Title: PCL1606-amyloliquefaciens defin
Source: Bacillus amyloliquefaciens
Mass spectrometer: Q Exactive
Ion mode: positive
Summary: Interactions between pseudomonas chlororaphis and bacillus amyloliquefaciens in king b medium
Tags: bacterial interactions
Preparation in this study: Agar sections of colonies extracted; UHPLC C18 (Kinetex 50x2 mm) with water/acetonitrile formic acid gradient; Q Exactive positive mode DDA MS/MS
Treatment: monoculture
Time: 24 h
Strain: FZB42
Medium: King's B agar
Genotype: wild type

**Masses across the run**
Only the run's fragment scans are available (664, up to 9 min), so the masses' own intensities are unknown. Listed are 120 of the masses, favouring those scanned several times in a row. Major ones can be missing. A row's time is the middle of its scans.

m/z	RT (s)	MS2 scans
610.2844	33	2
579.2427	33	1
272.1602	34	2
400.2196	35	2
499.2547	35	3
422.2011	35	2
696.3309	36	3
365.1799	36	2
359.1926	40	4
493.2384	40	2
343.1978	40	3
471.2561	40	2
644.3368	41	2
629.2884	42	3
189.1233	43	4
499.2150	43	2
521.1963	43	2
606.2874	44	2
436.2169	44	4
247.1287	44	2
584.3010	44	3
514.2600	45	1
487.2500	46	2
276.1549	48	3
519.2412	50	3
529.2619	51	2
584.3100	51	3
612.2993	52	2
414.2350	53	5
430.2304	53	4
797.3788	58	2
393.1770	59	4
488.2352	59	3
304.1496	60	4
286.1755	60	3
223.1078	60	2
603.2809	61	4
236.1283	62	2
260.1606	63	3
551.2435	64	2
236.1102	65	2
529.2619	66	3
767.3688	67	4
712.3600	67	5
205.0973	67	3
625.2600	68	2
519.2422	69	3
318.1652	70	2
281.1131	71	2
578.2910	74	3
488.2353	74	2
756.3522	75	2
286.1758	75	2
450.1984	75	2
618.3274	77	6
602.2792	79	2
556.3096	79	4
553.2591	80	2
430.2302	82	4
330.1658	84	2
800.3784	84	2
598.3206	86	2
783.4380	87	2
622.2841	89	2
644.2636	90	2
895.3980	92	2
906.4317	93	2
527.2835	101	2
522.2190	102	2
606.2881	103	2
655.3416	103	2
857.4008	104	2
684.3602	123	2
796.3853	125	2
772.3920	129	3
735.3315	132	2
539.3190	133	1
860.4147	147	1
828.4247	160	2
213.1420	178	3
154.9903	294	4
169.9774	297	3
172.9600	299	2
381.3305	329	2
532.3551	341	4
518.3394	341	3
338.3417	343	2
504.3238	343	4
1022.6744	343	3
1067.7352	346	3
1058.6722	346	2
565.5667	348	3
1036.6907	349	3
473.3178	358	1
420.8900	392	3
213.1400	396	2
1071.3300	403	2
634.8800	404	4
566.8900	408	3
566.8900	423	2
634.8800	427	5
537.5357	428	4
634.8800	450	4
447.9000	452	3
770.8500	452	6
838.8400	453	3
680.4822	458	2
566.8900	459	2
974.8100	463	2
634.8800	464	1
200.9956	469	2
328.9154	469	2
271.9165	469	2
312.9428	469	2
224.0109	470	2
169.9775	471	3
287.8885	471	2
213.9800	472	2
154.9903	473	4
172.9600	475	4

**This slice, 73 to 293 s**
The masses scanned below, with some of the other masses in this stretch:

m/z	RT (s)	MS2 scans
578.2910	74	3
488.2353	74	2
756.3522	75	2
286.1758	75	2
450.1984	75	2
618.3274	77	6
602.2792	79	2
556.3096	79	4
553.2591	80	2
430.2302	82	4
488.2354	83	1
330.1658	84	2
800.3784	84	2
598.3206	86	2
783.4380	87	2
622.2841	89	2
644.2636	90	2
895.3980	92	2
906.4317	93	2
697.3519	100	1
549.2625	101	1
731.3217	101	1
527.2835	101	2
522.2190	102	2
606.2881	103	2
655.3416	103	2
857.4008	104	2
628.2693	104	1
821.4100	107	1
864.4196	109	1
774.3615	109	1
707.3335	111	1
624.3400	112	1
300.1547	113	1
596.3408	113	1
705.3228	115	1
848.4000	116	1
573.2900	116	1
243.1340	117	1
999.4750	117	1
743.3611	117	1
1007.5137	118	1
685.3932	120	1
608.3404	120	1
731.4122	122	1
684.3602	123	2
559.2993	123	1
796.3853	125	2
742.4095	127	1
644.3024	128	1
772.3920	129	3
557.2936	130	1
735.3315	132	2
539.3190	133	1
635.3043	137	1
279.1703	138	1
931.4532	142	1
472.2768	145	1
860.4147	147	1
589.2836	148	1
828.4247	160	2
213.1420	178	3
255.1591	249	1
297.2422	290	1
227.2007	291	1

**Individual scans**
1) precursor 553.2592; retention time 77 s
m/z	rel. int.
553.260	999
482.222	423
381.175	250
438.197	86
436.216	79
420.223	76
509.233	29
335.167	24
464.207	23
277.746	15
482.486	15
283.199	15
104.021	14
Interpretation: Likely formula C22H38N6O9 ([M+Na]+, ion C22H38N6NaO9+). (p = 0.95).
Assigned peaks:
  436.216: C18H31N5NaO6+
  482.222: C19H33N5NaO8+ loss of C3H5NO
  509.233: C20H34N6NaO8+ loss of C2H4O
  553.260: C22H38N6NaO9+ precursor

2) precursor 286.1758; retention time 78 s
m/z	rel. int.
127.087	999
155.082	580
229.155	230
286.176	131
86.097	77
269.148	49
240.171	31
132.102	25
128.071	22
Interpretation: Likely formula C13H23N3O4 ([M+H]+, ion C13H24N3O4+). (p = 0.99).
Assigned peaks:
  86.097: C5H12N+
  127.087: C6H11N2O+
  155.082: C7H11N2O2+
  229.155: C11H21N2O3+ loss of C2H3NO
  286.176: C13H24N3O4+ precursor
Chance of each structure for C13H23N3O4 [M+H]+:
  Gly-Pro-Leu, CC(C)CC(NC(=O)C1CCCN1C(=O)CN)C(=O)O, p=0.23
  Gly-Pro-Ile, CCC(C)C(NC(=O)C1CCCN1C(=O)CN)C(=O)O, p=0.19
  other, p=0.58

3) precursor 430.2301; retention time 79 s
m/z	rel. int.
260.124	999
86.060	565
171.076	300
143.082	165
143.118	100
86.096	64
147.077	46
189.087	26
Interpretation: Likely formula C18H31N5O7 ([M+H]+, ion C18H32N5O7+). (p = 1.00).
Assigned peaks:
  86.060: C4H8NO+
  86.096: C5H12N+
  143.082: C6H11N2O2+
  143.118: C7H15N2O+
  147.077: C5H11N2O3+
  171.076: C7H11N2O3+
  260.124: C10H18N3O5+
Chance of each structure for C18H31N5O7 [M+H]+:
  CC(C)CC(NC(=O)CN)C(=O)N1CC(O)CC1C(=O)NCC(=O)NC(C)C(=O)O (in silico), p=0.08
  CCC(C)C(NC(=O)CN)C(=O)N1CC(O)CC1C(=O)NCC(=O)NC(C)C(=O)O (in silico), p=0.03
  other, p=0.89

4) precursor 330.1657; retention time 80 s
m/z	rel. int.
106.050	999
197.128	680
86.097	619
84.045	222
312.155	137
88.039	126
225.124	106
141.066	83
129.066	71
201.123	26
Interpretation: The ion is C14H24N3O6+. (p = 1.00).
Assigned peaks:
  84.045: C4H6NO+
  86.097: C5H12N+
  88.039: C3H6NO2+
  106.050: C3H8NO3+
  129.066: C5H9N2O2+
  141.066: C6H9N2O2+
  197.128: C10H17N2O2+
  225.124: C11H17N2O3+
  312.155: C14H22N3O5+ loss of H2O
Chance of each structure:
  Glu-Leu-Ser, CC(C)CC(NC(=O)C(N)CCC(=O)O)C(=O)NC(CO)C(=O)O as [M+H-H2O]+, p=0.12
  CC(C)CC(NC(=O)C1CCC(=O)N1)C(=O)NC(CO)C(=O)O as [M+H]+ (in silico), p=0.07
  Glu-Ile-Ser, CCC(C)C(NC(=O)C(N)CCC(=O)O)C(=O)NC(CO)C(=O)O as [M+H-H2O]+, p=0.04
  other, p=0.77

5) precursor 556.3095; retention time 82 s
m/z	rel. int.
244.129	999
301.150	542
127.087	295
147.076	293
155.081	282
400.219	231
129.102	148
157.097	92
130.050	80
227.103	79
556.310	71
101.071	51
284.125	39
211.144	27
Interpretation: Likely formula C24H41N7O8 ([M+H]+, ion C24H42N7O8+). (p = 0.97).
Assigned peaks:
  101.071: C4H9N2O+
  127.087: C6H11N2O+
  129.102: C6H13N2O+
  130.050: C5H8NO3+
  147.076: C5H11N2O3+
  155.081: C7H11N2O2+
  157.097: C7H13N2O2+
  227.103: C10H15N2O4+
  244.129: C10H18N3O4+
  301.150: C12H21N4O5+
  400.219: C17H30N5O6+
  556.310: C24H42N7O8+ precursor

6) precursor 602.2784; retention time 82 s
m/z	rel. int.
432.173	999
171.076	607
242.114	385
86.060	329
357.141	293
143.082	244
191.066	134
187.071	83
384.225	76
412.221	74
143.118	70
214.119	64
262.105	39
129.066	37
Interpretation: Likely formula C24H39N7O11 ([M+H]+, ion C24H40N7O11+). (p = 0.99).
Assigned peaks:
  86.060: C4H8NO+
  143.082: C6H11N2O2+
  143.118: C7H15N2O+
  171.076: C7H11N2O3+
  187.071: C7H11N2O4+
  191.066: C6H11N2O5+
  214.119: C9H16N3O3+
  242.114: C10H16N3O4+
  357.141: C14H21N4O7+
  384.225: C17H30N5O5+
  432.173: C16H26N5O9+

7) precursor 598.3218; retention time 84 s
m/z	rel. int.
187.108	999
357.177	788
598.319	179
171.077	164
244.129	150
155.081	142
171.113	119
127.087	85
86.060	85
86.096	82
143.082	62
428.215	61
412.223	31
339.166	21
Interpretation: Likely formula C26H43N7O9 ([M+H]+, ion C26H44N7O9+). (p = 0.91).
Assigned peaks:
  86.060: C4H8NO+
  86.096: C5H12N+
  127.087: C6H11N2O+
  143.082: C6H11N2O2+
  155.081: C7H11N2O2+
  171.077: C7H11N2O3+
  171.113: C8H15N2O2+
  187.108: C8H15N2O3+
  244.129: C10H18N3O4+
  357.177: C15H25N4O6+
  598.319: C26H44N7O9+ precursor

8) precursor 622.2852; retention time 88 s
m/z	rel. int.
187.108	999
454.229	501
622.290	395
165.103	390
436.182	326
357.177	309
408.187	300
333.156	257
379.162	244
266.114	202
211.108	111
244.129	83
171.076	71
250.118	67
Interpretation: Likely formula C27H39N7O10 ([M+H]+, ion C27H40N7O10+). (p = 0.95).
Assigned peaks:
  165.103: C9H13N2O+
  171.076: C7H11N2O3+
  187.108: C8H15N2O3+
  211.108: C10H15N2O3+
  244.129: C10H18N3O4+
  250.118: C12H16N3O3+
  379.162: C17H23N4O6+
  436.182: C19H26N5O7+
  454.229: C20H32N5O7+
  622.290: C27H40N7O10+ precursor
Chance of each structure for C27H39N7O10 [M+H]+:
  CC(NC(=O)C1CCCN1C(=O)CNC(=O)C1CC(O)CN1C(=O)C1CCCN1C(=O)CNC(=O)C1CCC(=O)N1)C(=O)O (in silico), p=0.15
  other, p=0.85

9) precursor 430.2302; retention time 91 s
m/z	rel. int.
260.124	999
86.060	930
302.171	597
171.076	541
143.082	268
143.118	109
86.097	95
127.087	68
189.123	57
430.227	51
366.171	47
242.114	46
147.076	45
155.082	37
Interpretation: Likely formula C18H31N5O7 ([M+H]+, ion C18H32N5O7+). (p = 1.00). Likely class: Carboxylic acids and derivatives.
Assigned peaks:
  86.060: C4H8NO+
  86.097: C5H12N+
  127.087: C6H11N2O+
  143.082: C6H11N2O2+
  143.118: C7H15N2O+
  147.076: C5H11N2O3+
  171.076: C7H11N2O3+
  189.123: C8H17N2O3+
  242.114: C10H16N3O4+
  260.124: C10H18N3O5+
  302.171: C13H24N3O5+
  430.227: C18H32N5O7+ precursor
Chance of each structure for C18H31N5O7 [M+H]+:
  CC(C)CC(NC(=O)CN)C(=O)N1CC(O)CC1C(=O)NCC(=O)NC(C)C(=O)O (in silico), p=0.08
  CCC(C)C(NC(=O)CN)C(=O)N1CC(O)CC1C(=O)NCC(=O)NC(C)C(=O)O (in silico), p=0.03
  other, p=0.89

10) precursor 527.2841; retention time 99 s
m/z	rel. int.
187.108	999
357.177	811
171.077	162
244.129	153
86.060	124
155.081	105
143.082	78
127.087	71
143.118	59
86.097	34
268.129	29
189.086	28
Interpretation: Likely formula C23H38N6O8 ([M+H]+, ion C23H39N6O8+). (p = 0.98).
Assigned peaks:
  86.060: C4H8NO+
  127.087: C6H11N2O+
  143.082: C6H11N2O2+
  143.118: C7H15N2O+
  155.081: C7H11N2O2+
  171.077: C7H11N2O3+
  187.108: C8H15N2O3+
  244.129: C10H18N3O4+
  357.177: C15H25N4O6+
Chance of each structure for C23H38N6O8 [M+H]+:
  CC(C)CC(NC(=O)CN)C(=O)N1CC(O)CC1C(=O)NCC(=O)N1CCCC1C(=O)NC(C)C(=O)O (in silico), p=0.08
  CCC(C)C(NC(=O)CN)C(=O)N1CC(O)CC1C(=O)NCC(=O)N1CCCC1C(=O)NC(C)C(=O)O (in silico), p=0.04
  other, p=0.88

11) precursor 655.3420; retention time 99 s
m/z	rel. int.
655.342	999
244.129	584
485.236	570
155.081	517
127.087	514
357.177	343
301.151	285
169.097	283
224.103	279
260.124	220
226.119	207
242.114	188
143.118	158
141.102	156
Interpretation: Likely formula C28H46N8O10 ([M+H]+, ion C28H47N8O10+). (p = 0.93).
Assigned peaks:
  127.087: C6H11N2O+
  141.102: C7H13N2O+
  143.118: C7H15N2O+
  155.081: C7H11N2O2+
  169.097: C8H13N2O2+
  224.103: C10H14N3O3+
  226.119: C10H16N3O3+
  242.114: C10H16N3O4+
  244.129: C10H18N3O4+
  260.124: C10H18N3O5+
  485.236: C20H33N6O8+
  655.342: C28H47N8O10+ precursor

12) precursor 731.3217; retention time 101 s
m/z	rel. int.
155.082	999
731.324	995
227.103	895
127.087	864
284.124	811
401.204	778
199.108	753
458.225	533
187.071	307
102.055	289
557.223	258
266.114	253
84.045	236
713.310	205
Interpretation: Likely formula C29H46N8O14 ([M+H]+, ion C29H47N8O14+). (p = 0.84).
Assigned peaks:
  84.045: C4H6NO+
  102.055: C4H8NO2+
  127.087: C6H11N2O+
  155.082: C7H11N2O2+
  187.071: C7H11N2O4+
  199.108: C9H15N2O3+
  227.103: C10H15N2O4+
  266.114: C12H16N3O4+
  284.124: C12H18N3O5+
  713.310: C29H45N8O13+ loss of H2O
  731.324: C29H47N8O14+ precursor
Chance of each structure for C29H46N8O14 [M+H]+:
  CC(C)C(NC(=O)CNC(=O)C(CCC(=O)O)NC(=O)C1CCCN1C(=O)CNC(=O)C(CCC(=O)O)NC(=O)C(CO)NC(=O)CN)C(=O)O (in silico), p=0.17
  other, p=0.83

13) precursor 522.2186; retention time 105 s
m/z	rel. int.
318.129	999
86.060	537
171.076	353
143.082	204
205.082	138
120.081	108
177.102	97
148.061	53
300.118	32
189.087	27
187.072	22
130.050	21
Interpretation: Likely formula C23H31N5O9 ([M+H]+, ion C23H32N5O9+). (p = 0.99). Likely class: Carboxylic acids and derivatives.
Assigned peaks:
  86.060: C4H8NO+
  120.081: C8H10N+
  143.082: C6H11N2O2+
  148.061: C5H10NO4+
  171.076: C7H11N2O3+
  177.102: C10H13N2O+
  205.082: C7H13N2O5+
  318.129: C12H20N3O7+
Chance of each structure for C23H31N5O9 [M+H]+:
  NCC(=O)NC(Cc1ccccc1)C(=O)N1CC(O)CC1C(=O)NCC(=O)NC(CCC(=O)O)C(=O)O (in silico), p=0.20
  other, p=0.80

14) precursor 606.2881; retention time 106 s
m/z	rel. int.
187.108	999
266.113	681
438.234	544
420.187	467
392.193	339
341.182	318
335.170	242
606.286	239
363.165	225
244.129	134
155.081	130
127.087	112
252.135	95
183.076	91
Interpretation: Likely formula C27H39N7O9 ([M+H]+, ion C27H40N7O9+). (p = 0.98).
Assigned peaks:
  127.087: C6H11N2O+
  155.081: C7H11N2O2+
  183.076: C8H11N2O3+
  187.108: C8H15N2O3+
  244.129: C10H18N3O4+
  252.135: C12H18N3O3+
  266.113: C12H16N3O4+
  420.187: C19H26N5O6+
  438.234: C20H32N5O6+
  606.286: C27H40N7O9+ precursor
Chance of each structure for C27H39N7O9 [M+H]+:
  CC(NC(=O)C1CCCN1C(=O)CNC(=O)C1CCCN1C(=O)C1CCCN1C(=O)CNC(=O)C1CCC(=O)N1)C(=O)O (in silico), p=0.22
  other, p=0.78

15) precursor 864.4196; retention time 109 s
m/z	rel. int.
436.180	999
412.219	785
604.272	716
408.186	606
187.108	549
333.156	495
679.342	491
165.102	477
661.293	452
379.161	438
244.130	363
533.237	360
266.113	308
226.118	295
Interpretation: Small ions: 165.102 C9H13N2O+.

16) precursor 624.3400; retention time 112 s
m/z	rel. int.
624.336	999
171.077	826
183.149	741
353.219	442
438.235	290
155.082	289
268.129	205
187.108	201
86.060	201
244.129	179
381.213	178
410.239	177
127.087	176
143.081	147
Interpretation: Small ions: 171.077 C7H11N2O3+, 155.082 C7H11N2O2+, 143.081 C6H11N2O2+, 127.087 C6H11N2O+, 86.060 C4H8NO+. Tentative formulas, best first: C33H46N5O7+, score 0.16.

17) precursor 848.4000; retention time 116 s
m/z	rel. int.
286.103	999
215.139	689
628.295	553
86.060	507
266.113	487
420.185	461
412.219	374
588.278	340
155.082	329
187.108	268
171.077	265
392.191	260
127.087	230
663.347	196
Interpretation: Small ions: 171.077 C7H11N2O3+, 155.082 C7H11N2O2+, 127.087 C6H11N2O+, 86.060 C4H8NO+.

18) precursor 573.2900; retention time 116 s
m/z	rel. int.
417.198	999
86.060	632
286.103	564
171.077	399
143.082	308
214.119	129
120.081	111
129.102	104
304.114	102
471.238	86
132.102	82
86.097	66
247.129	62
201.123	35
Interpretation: Likely formula C24H40N6O10 ([M+H]+, ion C24H41N6O10+). A better scan would help confirm this. (p = 0.86).
Assigned peaks:
  86.060: C4H8NO+
  86.097: C5H12N+
  120.081: C8H10N+
  129.102: C6H13N2O+
  132.102: C6H14NO2+
  143.082: C6H11N2O2+
  171.077: C7H11N2O3+
  214.119: C9H16N3O3+
  247.129: C10H19N2O5+
  286.103: C11H16N3O6+
  417.198: C17H29N4O8+

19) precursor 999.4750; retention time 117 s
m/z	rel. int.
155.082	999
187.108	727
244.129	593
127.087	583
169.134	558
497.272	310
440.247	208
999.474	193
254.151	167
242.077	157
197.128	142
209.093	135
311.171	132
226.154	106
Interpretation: Small ions: 155.082 C7H11N2O2+, 127.087 C6H11N2O+.

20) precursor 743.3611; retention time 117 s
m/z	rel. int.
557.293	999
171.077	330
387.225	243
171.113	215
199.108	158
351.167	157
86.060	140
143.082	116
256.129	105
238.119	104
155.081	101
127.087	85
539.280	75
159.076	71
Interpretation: Likely formula C31H50N8O13 ([M+H]+, ion C31H51N8O13+). (p = 0.74).
Assigned peaks:
  86.060: C4H8NO+
  127.087: C6H11N2O+
  143.082: C6H11N2O2+
  155.081: C7H11N2O2+
  159.076: C6H11N2O3+
  171.077: C7H11N2O3+
  171.113: C8H15N2O2+
  199.108: C9H15N2O3+
  238.119: C11H16N3O3+
  256.129: C11H18N3O4+

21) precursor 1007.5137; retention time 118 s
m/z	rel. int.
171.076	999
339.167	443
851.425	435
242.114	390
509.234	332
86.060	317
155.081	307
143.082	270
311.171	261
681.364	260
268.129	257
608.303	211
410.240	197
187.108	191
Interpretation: Small ions: 171.076 C7H11N2O3+, 143.082 C6H11N2O2+, 86.060 C4H8NO+.

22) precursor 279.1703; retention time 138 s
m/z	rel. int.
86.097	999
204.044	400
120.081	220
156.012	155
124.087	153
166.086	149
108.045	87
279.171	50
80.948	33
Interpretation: Likely formula C15H22N2O3 ([M+H]+, ion C15H23N2O3+). (p = 0.98).
Assigned peaks:
  86.097: C5H12N+
  108.045: C6H6NO+
  120.081: C8H10N+
  166.086: C9H12NO2+
  279.171: C15H23N2O3+ precursor
Chance of each structure for C15H22N2O3 [M+H]+:
  H-Ile-Phe, CCC(C)C(N)C(=O)NC(Cc1ccccc1)C(=O)O, p=0.16
  H-Leu-Phe-OH, CC(C)CC(N)C(=O)NC(Cc1ccccc1)C(=O)O, p=0.12
  other, p=0.72

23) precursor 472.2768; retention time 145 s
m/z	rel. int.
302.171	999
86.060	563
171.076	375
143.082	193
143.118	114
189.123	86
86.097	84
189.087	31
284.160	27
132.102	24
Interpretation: Likely formula C21H37N5O7 ([M+H]+, ion C21H38N5O7+). (p = 0.97). Likely class: Carboxylic acids and derivatives.
Assigned peaks:
  86.060: C4H8NO+
  86.097: C5H12N+
  143.082: C6H11N2O2+
  143.118: C7H15N2O+
  171.076: C7H11N2O3+
  189.123: C8H17N2O3+
  302.171: C13H24N3O5+

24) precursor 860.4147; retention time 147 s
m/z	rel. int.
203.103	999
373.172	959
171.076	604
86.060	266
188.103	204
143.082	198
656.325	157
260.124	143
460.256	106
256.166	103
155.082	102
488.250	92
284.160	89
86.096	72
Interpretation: Likely formula C39H57N9O13 ([M+H]+, ion C39H58N9O13+). (p = 0.93).
Assigned peaks:
  86.060: C4H8NO+
  86.096: C5H12N+
  143.082: C6H11N2O2+
  155.082: C7H11N2O2+
  171.076: C7H11N2O3+
  188.103: C7H14N3O3+
  203.103: C8H15N2O4+
  256.166: C12H22N3O3+
  260.124: C10H18N3O5+
  284.160: C13H22N3O4+

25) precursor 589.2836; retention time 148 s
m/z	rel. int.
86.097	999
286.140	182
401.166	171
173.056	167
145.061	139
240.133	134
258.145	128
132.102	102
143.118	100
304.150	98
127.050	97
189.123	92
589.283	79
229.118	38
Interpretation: Likely formula C24H40N6O11 ([M+H]+, ion C24H41N6O11+). (p = 0.96).
Assigned peaks:
  86.097: C5H12N+
  127.050: C5H7N2O2+
  132.102: C6H14NO2+
  143.118: C7H15N2O+
  145.061: C5H9N2O3+
  173.056: C6H9N2O4+
  189.123: C8H17N2O3+
  240.133: C9H16N6O2+•
  258.145: C11H20N3O4+
  286.140: C12H20N3O5+
  304.150: C12H22N3O6+
  401.166: C16H25N4O8+
  589.283: C24H41N6O11+ precursor

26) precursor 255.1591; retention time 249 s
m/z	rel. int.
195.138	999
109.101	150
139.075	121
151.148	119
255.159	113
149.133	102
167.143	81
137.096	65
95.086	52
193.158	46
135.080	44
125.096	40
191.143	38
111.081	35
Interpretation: Likely formula C14H22O4 ([M+H]+, ion C14H23O4+). (p = 0.91).
Assigned peaks:
  95.086: C7H11+
  109.101: C8H13+
  135.080: C9H11O+
  137.096: C9H13O+
  139.075: C8H11O2+
  149.133: C11H17+
  151.148: C11H19+
  167.143: C11H19O+ loss of C3H4O3
  193.158: C13H21O+ loss of CH2O3
  195.138: C12H19O2+ loss of C2H4O2
  255.159: C14H23O4+ precursor

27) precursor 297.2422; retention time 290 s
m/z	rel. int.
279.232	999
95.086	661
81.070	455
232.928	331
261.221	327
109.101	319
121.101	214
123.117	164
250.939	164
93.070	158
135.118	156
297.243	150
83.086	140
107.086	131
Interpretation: The ion is C18H33O3+. (p = 1.00).
Assigned peaks:
  81.070: C6H9+
  83.086: C6H11+
  93.070: C7H9+
  95.086: C7H11+
  107.086: C8H11+
  109.101: C8H13+
  121.101: C9H13+
  123.117: C9H15+
  135.118: C10H15+
  261.221: C18H29O+ loss of 2 H2O
  279.232: C18H31O2+ loss of H2O
  297.243: C18H33O3+ precursor

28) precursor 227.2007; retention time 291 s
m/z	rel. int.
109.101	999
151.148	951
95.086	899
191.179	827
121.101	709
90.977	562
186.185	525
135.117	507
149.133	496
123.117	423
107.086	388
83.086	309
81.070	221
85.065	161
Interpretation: Likely formula C14H26O2 ([M+H]+, ion C14H27O2+). (p = 0.93).
Assigned peaks:
  81.070: C6H9+
  83.086: C6H11+
  85.065: C5H9O+
  95.086: C7H11+
  107.086: C8H11+
  109.101: C8H13+
  121.101: C9H13+
  123.117: C9H15+
  149.133: C11H17+
  151.148: C11H19+ loss of C3H8O2
  191.179: C14H23+ loss of 2 H2O

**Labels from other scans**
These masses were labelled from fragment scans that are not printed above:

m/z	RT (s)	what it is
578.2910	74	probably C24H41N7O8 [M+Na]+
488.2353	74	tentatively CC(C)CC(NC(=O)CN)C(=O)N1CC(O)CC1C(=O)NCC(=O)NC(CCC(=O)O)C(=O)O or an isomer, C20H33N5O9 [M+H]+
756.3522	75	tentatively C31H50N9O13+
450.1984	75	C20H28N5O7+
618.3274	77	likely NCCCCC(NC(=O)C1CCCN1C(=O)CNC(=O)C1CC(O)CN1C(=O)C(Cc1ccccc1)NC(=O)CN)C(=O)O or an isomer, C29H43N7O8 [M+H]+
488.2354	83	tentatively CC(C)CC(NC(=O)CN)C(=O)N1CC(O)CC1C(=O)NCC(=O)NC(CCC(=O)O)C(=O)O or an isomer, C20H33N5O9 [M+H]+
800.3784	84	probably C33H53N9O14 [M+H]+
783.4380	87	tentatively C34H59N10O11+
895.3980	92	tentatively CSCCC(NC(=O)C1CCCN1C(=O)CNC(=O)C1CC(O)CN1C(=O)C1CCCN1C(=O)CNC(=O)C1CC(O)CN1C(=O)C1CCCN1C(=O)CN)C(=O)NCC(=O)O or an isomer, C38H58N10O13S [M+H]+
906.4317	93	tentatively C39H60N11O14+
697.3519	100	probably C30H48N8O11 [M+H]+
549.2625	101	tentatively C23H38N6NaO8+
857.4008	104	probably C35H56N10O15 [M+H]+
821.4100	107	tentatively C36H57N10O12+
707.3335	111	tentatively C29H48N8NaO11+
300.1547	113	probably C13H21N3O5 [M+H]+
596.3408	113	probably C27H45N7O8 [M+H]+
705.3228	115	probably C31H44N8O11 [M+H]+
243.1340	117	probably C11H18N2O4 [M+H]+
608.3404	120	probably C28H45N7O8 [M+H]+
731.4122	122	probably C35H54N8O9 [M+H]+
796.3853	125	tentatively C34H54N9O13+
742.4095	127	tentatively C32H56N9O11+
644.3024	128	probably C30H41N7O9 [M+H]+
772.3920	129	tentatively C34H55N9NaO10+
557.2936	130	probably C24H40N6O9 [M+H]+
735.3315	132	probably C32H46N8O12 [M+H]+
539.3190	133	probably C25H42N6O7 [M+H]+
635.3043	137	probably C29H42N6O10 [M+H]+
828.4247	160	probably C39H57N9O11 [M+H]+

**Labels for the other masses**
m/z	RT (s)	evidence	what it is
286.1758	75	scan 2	probably C13H23N3O4 [M+H]+
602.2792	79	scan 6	probably C24H39N7O11 [M+H]+
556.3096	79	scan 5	probably C24H41N7O8 [M+H]+
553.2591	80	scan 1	probably C22H38N6O9 [M+Na]+
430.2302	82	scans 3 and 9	probably C18H31N5O7 [M+H]+
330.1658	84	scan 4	C14H24N3O6+
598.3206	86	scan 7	probably C26H43N7O9 [M+H]+
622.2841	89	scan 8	probably C27H39N7O10 [M+H]+
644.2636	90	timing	probably [M+Na]+ of the molecule that gives 622.2841 (C27H39N7O10)
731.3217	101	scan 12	probably C29H46N8O14 [M+H]+
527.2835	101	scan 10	probably C23H38N6O8 [M+H]+
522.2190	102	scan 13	probably C23H31N5O9 [M+H]+
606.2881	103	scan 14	probably C27H39N7O9 [M+H]+
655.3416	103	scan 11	probably C28H46N8O10 [M+H]+
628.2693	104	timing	probably [M+Na]+ of the molecule that gives 606.2881 (C27H39N7O9)
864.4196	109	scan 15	no label
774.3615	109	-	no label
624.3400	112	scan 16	no label
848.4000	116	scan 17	no label
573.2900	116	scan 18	probably C24H40N6O10 [M+H]+
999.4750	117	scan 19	no label
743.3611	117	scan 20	probably C31H50N8O13 [M+H]+
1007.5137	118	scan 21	no label
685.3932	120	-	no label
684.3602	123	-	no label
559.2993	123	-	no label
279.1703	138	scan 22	probably C15H22N2O3 [M+H]+
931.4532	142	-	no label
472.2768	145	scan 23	probably C21H37N5O7 [M+H]+
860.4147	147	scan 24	probably C39H57N9O13 [M+H]+
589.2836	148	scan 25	probably C24H40N6O11 [M+H]+
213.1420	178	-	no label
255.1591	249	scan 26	probably C14H22O4 [M+H]+
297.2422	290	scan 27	C18H33O3+
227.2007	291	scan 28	probably C14H26O2 [M+H]+

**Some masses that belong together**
- At 89 s, 2 masses probably come from one molecule, C27H39N7O10: 622.2841 [M+H]+ and 644.2636 [M+Na]+.
- At 103 s, 2 masses probably come from one molecule, C27H39N7O9: 606.2881 [M+H]+ and 628.2693 [M+Na]+.